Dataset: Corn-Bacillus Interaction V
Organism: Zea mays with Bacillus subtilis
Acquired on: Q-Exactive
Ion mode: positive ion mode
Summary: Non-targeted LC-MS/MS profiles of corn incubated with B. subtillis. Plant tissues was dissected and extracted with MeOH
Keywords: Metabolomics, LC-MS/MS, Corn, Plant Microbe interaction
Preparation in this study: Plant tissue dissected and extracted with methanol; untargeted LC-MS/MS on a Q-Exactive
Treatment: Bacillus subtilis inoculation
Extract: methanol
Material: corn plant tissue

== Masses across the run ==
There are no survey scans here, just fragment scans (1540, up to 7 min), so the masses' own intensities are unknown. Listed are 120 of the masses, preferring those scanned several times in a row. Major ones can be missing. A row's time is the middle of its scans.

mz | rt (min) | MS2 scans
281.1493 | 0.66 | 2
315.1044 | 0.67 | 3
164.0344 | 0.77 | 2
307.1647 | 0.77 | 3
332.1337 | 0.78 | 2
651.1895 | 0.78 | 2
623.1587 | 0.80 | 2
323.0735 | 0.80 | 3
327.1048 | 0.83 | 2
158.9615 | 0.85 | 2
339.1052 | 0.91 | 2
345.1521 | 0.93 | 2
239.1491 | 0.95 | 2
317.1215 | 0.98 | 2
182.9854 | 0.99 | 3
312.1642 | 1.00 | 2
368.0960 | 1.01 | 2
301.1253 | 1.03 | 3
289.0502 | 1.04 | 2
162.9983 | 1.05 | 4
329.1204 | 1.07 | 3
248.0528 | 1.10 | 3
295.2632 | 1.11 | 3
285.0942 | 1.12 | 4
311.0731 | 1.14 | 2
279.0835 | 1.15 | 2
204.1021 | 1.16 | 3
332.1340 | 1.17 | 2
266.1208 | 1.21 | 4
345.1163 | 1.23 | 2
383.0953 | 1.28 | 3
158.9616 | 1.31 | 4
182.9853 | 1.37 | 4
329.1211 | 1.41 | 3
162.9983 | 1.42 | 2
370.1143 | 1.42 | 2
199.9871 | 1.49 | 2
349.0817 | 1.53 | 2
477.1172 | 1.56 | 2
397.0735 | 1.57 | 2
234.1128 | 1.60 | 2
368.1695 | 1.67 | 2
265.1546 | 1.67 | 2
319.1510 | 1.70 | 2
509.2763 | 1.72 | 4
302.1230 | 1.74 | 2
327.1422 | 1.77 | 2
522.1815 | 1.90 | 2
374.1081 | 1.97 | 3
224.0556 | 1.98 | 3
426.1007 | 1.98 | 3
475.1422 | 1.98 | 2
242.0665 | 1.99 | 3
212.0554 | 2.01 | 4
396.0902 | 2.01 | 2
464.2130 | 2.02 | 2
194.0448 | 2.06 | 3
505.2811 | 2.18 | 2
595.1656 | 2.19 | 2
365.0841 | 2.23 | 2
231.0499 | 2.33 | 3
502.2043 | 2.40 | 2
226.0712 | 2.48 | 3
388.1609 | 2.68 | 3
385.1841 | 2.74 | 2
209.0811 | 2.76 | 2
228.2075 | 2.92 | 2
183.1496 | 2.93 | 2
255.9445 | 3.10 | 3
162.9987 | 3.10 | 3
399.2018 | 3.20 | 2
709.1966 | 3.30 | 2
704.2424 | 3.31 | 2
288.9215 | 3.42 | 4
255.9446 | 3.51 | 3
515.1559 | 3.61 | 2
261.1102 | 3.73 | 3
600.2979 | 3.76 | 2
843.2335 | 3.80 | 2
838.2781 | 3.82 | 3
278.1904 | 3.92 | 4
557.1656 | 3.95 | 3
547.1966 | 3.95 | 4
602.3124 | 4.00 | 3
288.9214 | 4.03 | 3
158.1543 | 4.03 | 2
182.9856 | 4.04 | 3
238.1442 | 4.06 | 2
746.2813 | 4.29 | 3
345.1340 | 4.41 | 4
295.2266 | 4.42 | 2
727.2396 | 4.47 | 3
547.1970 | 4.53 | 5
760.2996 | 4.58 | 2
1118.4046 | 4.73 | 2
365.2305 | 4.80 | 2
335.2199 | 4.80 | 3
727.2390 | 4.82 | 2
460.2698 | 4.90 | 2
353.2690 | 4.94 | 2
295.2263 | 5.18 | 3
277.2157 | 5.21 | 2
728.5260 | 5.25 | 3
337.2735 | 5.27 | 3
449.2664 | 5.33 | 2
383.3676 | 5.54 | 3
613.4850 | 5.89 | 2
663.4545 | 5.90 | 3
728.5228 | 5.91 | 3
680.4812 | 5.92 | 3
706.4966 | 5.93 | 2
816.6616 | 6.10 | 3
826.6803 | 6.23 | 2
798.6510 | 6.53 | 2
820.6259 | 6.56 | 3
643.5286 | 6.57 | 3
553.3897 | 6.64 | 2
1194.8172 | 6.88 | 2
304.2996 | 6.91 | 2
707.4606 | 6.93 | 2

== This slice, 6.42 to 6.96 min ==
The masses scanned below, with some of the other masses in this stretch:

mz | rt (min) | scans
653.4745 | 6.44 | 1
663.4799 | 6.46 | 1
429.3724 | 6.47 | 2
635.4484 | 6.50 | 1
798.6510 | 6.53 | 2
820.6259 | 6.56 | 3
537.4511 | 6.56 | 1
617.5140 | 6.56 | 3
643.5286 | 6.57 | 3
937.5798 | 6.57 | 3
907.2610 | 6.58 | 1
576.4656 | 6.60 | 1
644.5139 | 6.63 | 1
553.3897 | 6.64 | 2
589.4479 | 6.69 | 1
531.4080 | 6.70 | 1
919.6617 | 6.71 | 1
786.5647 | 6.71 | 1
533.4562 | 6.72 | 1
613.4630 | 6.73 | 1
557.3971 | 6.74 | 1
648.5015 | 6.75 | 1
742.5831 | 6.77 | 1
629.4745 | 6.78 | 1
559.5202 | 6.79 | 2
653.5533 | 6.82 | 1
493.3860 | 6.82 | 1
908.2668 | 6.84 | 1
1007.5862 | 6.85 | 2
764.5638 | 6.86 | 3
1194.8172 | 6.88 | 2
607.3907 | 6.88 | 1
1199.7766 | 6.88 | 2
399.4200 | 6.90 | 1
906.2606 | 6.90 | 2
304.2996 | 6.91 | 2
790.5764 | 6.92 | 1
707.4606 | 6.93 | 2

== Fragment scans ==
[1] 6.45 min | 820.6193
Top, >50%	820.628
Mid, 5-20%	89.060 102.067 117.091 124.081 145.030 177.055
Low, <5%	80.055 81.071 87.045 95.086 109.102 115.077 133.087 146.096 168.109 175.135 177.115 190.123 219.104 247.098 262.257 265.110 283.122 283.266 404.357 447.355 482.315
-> By mass alone: 95.086 C7H11+, 89.060 C4H9O2+, 87.045 C4H7O2+. Often a marker: 89.060 (polyethylene glycol unit); isomers are possible.

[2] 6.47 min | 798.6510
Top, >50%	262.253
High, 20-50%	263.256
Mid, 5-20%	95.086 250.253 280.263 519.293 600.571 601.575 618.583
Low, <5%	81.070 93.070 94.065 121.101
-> Tentatively the lipid HexCer 40:2;O3 (C46H87NO9, [M+H]+). Confidence 0.51.
Fragment ions: 81.070 C6H9+; 93.070 C7H9+; 94.065 C6H8N+; 95.086 C7H11+; 121.101 C9H13+; 250.253 C17H32N+; 262.253 C18H32N+; 280.263 C18H34NO+; 600.571 C40H74NO2+ (C6H14O7 lost); 601.575 C37H77O5+ (C9H11NO4 lost); 618.583 C40H76NO3+ (C6H12O6 lost)

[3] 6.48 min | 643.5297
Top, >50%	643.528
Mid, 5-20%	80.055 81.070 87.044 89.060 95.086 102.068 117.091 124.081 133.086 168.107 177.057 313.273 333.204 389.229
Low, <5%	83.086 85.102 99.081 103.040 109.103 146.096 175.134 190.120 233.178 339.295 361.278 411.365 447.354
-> By mass alone: 133.086 C6H13O3+, 117.091 C6H13O2+, 99.081 C6H11O+, 95.086 C7H11+, 89.060 C4H9O2+, 87.044 C4H7O2+, 85.102 C6H13+, 81.070 C6H9+. Often a marker: 133.086 (polyethylene glycol unit), 89.060 (polyethylene glycol unit); isomers are possible.

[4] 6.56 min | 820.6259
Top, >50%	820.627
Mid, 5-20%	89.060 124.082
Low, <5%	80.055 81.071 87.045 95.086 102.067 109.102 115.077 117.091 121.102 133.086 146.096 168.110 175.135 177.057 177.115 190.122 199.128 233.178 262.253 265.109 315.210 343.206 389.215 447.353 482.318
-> By mass alone: 146.096 C10H12N+, 133.086 C6H13O3+, 117.091 C6H13O2+, 89.060 C4H9O2+. Often a marker: 133.086 (polyethylene glycol unit), 89.060 (polyethylene glycol unit); isomers are possible.

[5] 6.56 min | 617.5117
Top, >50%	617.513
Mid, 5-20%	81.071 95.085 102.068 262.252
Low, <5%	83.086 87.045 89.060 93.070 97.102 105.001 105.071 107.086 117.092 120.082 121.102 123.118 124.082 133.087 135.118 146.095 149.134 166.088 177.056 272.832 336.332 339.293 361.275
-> By mass alone: 107.086 C8H11+, 105.071 C8H9+, 97.102 C7H13+, 95.085 C7H11+, 93.070 C7H9+, 89.060 C4H9O2+, 87.045 C4H7O2+. Often a marker: 89.060 (polyethylene glycol unit); isomers are possible.

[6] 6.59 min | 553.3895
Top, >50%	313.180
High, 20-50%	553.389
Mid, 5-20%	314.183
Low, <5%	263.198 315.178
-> Ion C30H58NaO5S+, likely [M+Na]+ of C30H58O5S; structure open. Confidence 0.71.
Structure candidates for C30H58O5S [M+Na]+, most likely first: Didodecyl 3,3'-sulphinylbispropionate, CCCCCCCCCCCCOC(=O)CC[S+]([O-])CCC(=O)OCCCCCCCCCCCC, p=0.37; not listed, p=0.63
Fragment ions: 263.198 C15H28NaO2+; 313.180 C15H30NaO3S+; 553.389 C30H58NaO5S+ (precursor)

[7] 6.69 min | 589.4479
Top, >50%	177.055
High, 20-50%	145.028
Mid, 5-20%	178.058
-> Composition C36H61O6+; not identified further. Confidence 0.98. Likely class: Cinnamic acids and derivatives.
Fragment ions: 145.028 C9H5O2+; 177.055 C10H9O3+

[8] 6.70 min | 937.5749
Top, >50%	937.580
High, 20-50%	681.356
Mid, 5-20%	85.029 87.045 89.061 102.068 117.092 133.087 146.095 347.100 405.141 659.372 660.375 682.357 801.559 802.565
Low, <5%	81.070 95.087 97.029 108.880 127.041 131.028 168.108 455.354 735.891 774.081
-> Likely the lipid PI 40:4 (C49H87O13P, [M+Na]+). This scan alone may not settle the call. Confidence 0.75.
Fragment ions: 81.070 C6H9+; 85.029 C4H5O2+; 87.045 C4H7O2+; 97.029 C5H5O2+; 117.092 C6H13O2+; 455.354 C30H47O3+; 659.372 C28H61NaO13P+; 681.356 C30H59NaO13P+; 801.559 C42H83NaO10P+ (C7H4O3 lost); 937.580 C49H87NaO13P+ (precursor)

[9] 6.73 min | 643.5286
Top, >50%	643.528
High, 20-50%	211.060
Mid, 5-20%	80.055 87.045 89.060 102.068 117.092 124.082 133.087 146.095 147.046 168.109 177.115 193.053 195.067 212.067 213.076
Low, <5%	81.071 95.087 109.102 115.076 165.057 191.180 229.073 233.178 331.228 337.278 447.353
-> By mass alone: 133.087 C6H13O3+, 115.076 C6H11O2+, 89.060 C4H9O2+. Often a marker: 133.087 (polyethylene glycol unit), 89.060 (polyethylene glycol unit); isomers are possible.

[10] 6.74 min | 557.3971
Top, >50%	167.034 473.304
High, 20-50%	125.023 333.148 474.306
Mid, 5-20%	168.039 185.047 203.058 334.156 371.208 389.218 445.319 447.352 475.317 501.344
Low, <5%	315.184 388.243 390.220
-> Best ion formula, uncertain: C33H53N2O5+. This scan alone may not settle the call.

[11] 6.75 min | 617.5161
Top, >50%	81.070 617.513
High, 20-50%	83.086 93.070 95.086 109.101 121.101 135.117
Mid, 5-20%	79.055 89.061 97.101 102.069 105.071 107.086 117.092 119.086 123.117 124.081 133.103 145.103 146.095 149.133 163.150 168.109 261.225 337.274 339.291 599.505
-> Best ion formula, uncertain: C39H69O5+. Confidence 0.70.
Fragment ions: 79.055 C6H7+; 81.070 C6H9+; 83.086 C6H11+; 93.070 C7H9+; 95.086 C7H11+; 97.101 C7H13+; 107.086 C8H11+; 109.101 C8H13+; 119.086 C9H11+; 121.101 C9H13+; 123.117 C9H15+; 135.117 C10H15+; 149.133 C11H17+; 337.274 C21H37O3+; 339.291 C21H39O3+; 599.505 C39H67O4+ (H2O lost); 617.513 C39H69O5+ (precursor)

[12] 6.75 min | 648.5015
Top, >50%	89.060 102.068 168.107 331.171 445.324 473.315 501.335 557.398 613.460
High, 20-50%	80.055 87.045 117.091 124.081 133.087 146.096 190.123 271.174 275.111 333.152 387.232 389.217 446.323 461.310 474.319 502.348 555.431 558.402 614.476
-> By mass alone: 117.091 C6H13O2+, 89.060 C4H9O2+. Often a marker: 89.060 (polyethylene glycol unit); isomers are possible.

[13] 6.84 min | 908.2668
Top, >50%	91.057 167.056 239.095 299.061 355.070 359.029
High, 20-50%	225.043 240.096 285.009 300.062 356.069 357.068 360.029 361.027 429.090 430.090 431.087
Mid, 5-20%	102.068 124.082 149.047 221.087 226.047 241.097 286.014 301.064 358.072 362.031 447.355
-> Likely siloxane background ion. Confidence 0.95.

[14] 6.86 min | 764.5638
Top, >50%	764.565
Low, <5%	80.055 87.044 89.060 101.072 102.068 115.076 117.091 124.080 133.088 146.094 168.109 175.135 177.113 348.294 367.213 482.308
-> Tentatively the lipid HexCer 36:2;O3 (C42H79NO9, [M+Na]+). This scan alone may not settle the call. Confidence 0.69.
Fragment ions: 87.044 C4H7O2+; 117.091 C6H13O2+; 146.094 C8H13NNa+; 175.135 C12H17N+•; 367.213 C20H31O6+; 482.308 C24H45NNaO7+; 764.565 C42H79NNaO9+ (precursor)

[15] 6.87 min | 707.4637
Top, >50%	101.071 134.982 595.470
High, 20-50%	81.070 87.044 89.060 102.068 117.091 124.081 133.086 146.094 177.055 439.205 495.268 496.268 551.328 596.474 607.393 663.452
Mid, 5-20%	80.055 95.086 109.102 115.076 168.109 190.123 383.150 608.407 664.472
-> Best ion formula, uncertain: C38H69NaO8P+. Another ion of the same compound would help confirm this.

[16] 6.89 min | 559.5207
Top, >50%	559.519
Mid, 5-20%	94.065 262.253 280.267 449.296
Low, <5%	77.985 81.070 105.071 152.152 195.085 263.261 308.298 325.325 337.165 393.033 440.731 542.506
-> Ion C34H68N2NaO2+, likely [M+Na]+ of C34H68N2O2; structure open. Another ion of the same compound would help confirm this. Confidence 0.71.
Fragment ions: 81.070 C6H9+; 94.065 C6H8N+; 262.253 C18H32N+; 559.519 C34H68N2NaO2+ (precursor)

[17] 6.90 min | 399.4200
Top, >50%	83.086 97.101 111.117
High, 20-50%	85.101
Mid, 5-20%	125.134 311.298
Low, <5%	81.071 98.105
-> Ion C26H55O2+, likely [M+H]+ of C26H54O2; structure open. Confidence 0.96. Likely class: Fatty Acyls.
Structure candidates for C26H54O2 [M+H]+, most likely first: hexacosane-1,14-diol, CCCCCCCCCCCCC(O)CCCCCCCCCCCCCO, p=0.07; hexacosane-1,13-diol, CCCCCCCCCCCCCC(O)CCCCCCCCCCCCO, p=0.06; CCCCCCCCCCCCCCC(O)CCCCCCCCCCCO, p=0.05; hexacosane-1,16-diol, CCCCCCCCCCC(O)CCCCCCCCCCCCCCCO, p=0.04; 1,26-Hexacosanediol, OCCCCCCCCCCCCCCCCCCCCCCCCCCO, p=0.04; not listed, p=0.74
Fragment ions: 81.071 C6H9+; 83.086 C6H11+; 85.101 C6H13+; 97.101 C7H13+; 111.117 C8H15+

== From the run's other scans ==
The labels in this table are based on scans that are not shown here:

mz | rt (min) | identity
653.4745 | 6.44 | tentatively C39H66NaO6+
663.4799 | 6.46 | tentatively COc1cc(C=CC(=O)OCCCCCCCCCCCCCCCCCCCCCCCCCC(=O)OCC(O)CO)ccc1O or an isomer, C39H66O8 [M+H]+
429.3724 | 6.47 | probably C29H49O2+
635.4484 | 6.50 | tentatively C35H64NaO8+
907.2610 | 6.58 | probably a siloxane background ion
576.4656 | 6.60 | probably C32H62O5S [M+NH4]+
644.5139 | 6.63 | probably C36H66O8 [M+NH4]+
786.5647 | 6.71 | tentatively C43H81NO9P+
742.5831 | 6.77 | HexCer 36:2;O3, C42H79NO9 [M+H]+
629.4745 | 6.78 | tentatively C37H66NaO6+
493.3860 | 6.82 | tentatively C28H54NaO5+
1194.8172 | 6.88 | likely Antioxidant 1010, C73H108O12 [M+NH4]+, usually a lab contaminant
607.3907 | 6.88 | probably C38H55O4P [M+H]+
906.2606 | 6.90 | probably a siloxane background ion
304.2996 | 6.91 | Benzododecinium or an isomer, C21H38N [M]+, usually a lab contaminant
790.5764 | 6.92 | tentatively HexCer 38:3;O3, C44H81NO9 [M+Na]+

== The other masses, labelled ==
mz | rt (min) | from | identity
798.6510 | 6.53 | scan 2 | tentatively HexCer 40:2;O3, C46H87NO9 [M+H]+
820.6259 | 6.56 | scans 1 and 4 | not assigned
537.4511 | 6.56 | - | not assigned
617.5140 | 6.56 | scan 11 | tentatively C39H69O5+
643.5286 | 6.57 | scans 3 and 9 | not assigned
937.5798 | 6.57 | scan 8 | likely PI 40:4, C49H87O13P [M+Na]+
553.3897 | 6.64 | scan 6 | probably C30H58O5S [M+Na]+
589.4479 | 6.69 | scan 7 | C36H61O6+
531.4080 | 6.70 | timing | probably [M+H]+ of the molecule that gives 553.3897 (C30H58O5S)
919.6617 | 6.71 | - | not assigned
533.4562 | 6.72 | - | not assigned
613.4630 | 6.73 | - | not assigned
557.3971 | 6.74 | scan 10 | tentatively C33H53N2O5+
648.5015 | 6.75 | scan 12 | not assigned
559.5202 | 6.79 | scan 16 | probably C34H68N2O2 [M+Na]+
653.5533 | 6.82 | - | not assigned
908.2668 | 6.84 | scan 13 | probably a siloxane background ion
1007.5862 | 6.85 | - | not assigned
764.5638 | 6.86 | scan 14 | tentatively HexCer 36:2;O3, C42H79NO9 [M+Na]+
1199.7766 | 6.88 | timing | probably [M+Na]+ of the molecule that gives 1194.8172 (likely Antioxidant 1010), usually a lab contaminant
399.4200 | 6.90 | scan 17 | probably C26H54O2 [M+H]+
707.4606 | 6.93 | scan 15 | tentatively C38H69NaO8P+

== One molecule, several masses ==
- At 6.64 min, 2 masses probably come from one molecule, C30H58O5S: 553.3897 [M+Na]+ and 531.4080 [M+H]+.
- At 6.88 min, 2 masses probably come from one molecule, likely Antioxidant 1010 (C73H108O12), usually a lab contaminant: 1194.8172 [M+NH4]+ and 1199.7766 [M+Na]+.